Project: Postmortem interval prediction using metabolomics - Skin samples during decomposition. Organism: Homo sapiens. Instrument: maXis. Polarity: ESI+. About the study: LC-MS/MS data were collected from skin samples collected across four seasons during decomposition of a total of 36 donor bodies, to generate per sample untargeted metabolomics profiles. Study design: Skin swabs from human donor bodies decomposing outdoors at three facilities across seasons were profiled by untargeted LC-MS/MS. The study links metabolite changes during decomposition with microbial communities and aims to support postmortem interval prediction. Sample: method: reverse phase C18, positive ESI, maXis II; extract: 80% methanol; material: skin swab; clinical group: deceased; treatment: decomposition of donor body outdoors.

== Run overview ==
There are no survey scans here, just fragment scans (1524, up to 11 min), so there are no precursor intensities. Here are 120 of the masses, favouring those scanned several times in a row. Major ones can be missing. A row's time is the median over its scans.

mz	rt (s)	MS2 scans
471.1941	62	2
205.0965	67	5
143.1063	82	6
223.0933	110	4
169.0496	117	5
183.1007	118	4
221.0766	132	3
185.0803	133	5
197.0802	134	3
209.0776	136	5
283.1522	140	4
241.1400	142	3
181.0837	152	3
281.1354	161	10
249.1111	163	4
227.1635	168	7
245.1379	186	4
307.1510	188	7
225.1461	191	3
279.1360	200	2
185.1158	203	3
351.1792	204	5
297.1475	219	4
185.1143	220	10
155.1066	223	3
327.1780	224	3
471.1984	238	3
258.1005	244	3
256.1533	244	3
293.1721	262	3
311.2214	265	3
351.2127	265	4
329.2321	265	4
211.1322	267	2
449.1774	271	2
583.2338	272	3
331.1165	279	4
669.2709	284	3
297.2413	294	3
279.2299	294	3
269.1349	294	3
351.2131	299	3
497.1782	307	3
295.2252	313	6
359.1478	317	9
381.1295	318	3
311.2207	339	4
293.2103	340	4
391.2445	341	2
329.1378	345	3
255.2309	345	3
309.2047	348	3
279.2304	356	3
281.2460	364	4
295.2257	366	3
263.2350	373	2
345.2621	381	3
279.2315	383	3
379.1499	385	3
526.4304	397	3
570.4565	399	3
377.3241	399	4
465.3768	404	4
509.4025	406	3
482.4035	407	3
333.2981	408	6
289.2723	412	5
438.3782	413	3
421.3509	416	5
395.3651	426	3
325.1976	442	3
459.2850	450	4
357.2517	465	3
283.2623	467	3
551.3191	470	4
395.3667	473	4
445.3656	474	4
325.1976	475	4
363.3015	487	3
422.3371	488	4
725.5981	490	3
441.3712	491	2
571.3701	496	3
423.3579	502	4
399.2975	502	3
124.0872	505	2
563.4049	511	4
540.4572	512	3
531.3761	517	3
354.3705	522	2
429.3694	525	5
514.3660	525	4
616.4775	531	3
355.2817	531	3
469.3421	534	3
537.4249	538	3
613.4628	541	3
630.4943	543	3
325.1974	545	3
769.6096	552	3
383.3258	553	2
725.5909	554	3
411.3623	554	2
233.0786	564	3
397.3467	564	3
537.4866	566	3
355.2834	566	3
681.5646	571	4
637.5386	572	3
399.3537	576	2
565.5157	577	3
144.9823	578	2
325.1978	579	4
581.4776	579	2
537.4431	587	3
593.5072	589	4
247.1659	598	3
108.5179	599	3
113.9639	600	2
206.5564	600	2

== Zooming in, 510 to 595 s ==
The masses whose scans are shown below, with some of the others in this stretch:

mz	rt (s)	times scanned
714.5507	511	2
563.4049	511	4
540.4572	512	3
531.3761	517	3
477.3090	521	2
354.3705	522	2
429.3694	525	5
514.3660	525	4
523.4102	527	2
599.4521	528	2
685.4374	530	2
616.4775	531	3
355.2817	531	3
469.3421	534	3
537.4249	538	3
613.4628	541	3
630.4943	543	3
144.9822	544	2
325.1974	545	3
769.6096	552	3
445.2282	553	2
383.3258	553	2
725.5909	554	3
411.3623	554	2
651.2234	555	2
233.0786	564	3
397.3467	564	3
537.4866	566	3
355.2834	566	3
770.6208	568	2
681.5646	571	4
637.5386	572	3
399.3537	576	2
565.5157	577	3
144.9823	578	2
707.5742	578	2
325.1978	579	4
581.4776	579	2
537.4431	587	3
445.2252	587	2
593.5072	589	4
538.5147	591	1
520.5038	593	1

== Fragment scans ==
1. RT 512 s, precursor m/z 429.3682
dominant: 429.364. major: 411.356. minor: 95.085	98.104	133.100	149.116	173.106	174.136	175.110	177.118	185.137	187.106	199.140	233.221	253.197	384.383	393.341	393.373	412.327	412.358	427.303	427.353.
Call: Neutral losses: H2O to 411.356. Low-mass fragments fit 149.116 C7H17O3+.

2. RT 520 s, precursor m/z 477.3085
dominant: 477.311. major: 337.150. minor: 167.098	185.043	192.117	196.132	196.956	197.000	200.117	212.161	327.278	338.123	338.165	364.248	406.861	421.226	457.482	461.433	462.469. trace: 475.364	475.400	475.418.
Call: Tentative composition C26H47NaO4P+. This ion alone may not settle the call.

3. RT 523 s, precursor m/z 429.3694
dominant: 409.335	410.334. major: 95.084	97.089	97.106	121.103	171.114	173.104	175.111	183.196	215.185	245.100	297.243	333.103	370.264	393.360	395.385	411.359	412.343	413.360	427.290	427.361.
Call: Tentative composition C29H49O2+. This scan alone may not settle the call.

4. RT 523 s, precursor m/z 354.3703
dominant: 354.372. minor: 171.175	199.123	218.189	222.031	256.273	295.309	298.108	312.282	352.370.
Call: Tentative composition C23H48NO+. This scan alone may not settle the call.

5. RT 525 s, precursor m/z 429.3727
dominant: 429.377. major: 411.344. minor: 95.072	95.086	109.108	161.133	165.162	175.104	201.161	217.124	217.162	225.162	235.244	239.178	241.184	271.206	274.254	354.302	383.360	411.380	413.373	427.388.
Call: Tentative composition C29H49O2+. This scan alone may not settle the call.

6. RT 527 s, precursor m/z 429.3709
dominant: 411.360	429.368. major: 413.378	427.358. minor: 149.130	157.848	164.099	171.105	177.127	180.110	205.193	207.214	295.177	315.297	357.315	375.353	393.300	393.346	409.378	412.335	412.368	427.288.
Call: Tentative composition C29H49O2+.

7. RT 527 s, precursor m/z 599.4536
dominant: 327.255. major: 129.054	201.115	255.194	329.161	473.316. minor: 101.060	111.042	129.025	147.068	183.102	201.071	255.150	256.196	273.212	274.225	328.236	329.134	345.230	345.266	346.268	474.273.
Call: Tentative composition C34H63O8+. This scan alone may not settle the call.
Peak formulas, by exact mass:
  473.316 C25H45O8+
  345.266 C19H37O5+
  345.230 C18H33O6+
  329.161 C16H25O7+
  327.255 C19H35O4+
  255.194 C15H27O3+
  201.071 C16H9+
  183.102 C10H15O3+
  129.054 C6H9O3+
  101.060 C5H9O2+

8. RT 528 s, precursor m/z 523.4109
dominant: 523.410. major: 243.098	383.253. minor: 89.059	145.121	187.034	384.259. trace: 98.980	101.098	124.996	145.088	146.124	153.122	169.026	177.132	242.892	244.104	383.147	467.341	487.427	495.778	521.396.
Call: Low-mass fragments fit 101.098 C6H13O+, 89.059 C4H9O2+. Ranked ion formulas (unconfirmed): C30H55N2O5+, score 0.13.

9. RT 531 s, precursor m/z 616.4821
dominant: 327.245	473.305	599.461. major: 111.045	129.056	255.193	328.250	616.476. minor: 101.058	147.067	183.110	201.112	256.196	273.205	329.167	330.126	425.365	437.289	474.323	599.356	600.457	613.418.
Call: Ion formula C34H66NO8+; adduct and structure open. This scan alone may not settle the call.

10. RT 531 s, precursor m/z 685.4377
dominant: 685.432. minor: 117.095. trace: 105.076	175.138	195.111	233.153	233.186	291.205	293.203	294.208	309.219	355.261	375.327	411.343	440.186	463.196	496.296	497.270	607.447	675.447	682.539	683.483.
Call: Tentative composition C42H63NaO4P+. This ion alone may not settle the call.

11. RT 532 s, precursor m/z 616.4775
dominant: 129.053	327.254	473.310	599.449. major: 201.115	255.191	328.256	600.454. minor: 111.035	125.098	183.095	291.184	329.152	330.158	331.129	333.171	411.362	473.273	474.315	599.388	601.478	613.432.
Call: Ion formula C34H66NO8+; adduct and structure open. This scan alone may not settle the call.

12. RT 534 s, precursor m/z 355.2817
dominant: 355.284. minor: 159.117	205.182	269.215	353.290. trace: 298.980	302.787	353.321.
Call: Tentative composition C21H39O4+. This scan alone may not settle the call.

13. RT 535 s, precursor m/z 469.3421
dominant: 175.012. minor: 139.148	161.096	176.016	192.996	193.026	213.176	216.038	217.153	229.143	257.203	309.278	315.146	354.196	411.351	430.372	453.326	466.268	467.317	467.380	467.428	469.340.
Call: Low-mass fragments fit 139.148 C10H19+.

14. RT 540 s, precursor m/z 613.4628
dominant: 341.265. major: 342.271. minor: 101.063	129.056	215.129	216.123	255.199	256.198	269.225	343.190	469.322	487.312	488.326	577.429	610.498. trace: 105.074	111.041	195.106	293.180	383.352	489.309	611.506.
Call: Tentative composition C35H65O8+. This ion alone may not settle the call. Much of the strong signal is not assigned to this ion.

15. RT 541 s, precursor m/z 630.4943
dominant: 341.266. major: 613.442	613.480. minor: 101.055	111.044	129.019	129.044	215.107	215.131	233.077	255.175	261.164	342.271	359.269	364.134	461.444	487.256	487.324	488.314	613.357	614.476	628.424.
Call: C35H68NO8+; most likely C35H64O8 as [M+NH4]+. No structure assigned. This scan alone may not settle the call.
Peak formulas, by exact mass:
  487.324 C26H47O8+
  341.266 C20H37O4+
  261.164 C20H21+
  255.175 C18H23O+
  215.107 C14H15O2+
  129.019 C5H5O4+
  111.044 C6H7O2+

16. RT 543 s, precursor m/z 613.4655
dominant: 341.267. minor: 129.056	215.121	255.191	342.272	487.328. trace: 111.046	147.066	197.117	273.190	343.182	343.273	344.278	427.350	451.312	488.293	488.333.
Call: Ion formula C35H65O8+; adduct and structure open. This ion alone may not settle the call.
Peak formulas, by exact mass:
  487.328 C26H47O8+
  341.267 C20H37O4+
  129.056 C6H9O3+

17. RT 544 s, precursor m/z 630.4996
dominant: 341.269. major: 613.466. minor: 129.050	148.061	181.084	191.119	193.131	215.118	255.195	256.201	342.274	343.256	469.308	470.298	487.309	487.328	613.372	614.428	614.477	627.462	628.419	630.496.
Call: C35H68NO8+; most likely C35H64O8 as [M+NH4]+. No structure assigned. This scan alone may not settle the call.
Peak formulas, by exact mass:
  630.496 C35H68NO8+ (precursor)
  613.466 C35H65O8+ (NH3 lost)
  487.328 C26H47O8+
  341.269 C20H37O4+
  255.195 C15H27O3+

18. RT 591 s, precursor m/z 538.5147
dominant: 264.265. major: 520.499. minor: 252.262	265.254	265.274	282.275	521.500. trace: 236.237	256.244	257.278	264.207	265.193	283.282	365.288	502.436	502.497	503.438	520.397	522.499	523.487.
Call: Lipid: Cer 18:1;O2/16:0 (C34H67NO3, [M+H]+).
Peak formulas, by exact mass:
  502.497 C34H64NO+ (2 H2O lost)
  265.254 C18H33O+

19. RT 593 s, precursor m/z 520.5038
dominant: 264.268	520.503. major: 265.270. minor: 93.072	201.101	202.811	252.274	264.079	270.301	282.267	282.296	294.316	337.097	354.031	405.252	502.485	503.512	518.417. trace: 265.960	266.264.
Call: Elutes with scan 18, and the two masses fit one molecule, C34H67NO3, as [M+H]+ there and [M+H-H2O]+ here. Without that clue: Low-mass fragments fit 93.072 C7H9+. Ranked ion formulas (unconfirmed): C34H66NO2+, score 0.20.

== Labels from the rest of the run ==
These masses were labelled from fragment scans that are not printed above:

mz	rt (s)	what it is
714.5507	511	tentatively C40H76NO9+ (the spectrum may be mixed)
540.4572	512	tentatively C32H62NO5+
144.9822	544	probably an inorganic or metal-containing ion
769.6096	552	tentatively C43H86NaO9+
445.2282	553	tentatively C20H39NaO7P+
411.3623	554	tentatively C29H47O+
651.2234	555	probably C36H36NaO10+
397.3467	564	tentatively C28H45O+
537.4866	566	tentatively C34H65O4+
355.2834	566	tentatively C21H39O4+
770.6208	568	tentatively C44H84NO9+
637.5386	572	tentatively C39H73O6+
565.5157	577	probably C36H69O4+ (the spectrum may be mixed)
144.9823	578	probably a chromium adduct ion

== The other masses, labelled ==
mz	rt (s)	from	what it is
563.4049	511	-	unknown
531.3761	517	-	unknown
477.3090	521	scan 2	tentatively C26H47NaO4P+
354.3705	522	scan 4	tentatively C23H48NO+
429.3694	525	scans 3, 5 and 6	tentatively C29H49O2+
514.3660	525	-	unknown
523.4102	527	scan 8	unknown
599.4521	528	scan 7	tentatively C34H63O8+
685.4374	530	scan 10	tentatively C42H63NaO4P+
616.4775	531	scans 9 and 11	probably C34H66NO8+
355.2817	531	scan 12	tentatively C21H39O4+
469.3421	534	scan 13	unknown
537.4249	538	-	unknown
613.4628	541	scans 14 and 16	tentatively C35H65O8+ (the spectrum may be mixed)
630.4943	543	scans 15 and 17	probably C35H64O8 [M+NH4]+
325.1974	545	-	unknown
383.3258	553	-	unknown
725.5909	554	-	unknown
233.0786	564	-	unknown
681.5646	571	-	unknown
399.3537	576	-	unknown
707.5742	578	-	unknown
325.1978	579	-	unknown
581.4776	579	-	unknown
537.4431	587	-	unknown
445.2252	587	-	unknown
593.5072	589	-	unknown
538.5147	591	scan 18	Cer 18:1;O2/16:0, C34H67NO3 [M+H]+
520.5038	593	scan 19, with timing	probably [M+H-H2O]+ of the molecule that gives 538.5147 (Cer 18:1;O2/16:0)

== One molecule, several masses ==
- At 591 s, 2 masses probably come from one molecule, Cer 18:1;O2/16:0 (C34H67NO3): 538.5147 [M+H]+ and 520.5038 [M+H-H2O]+.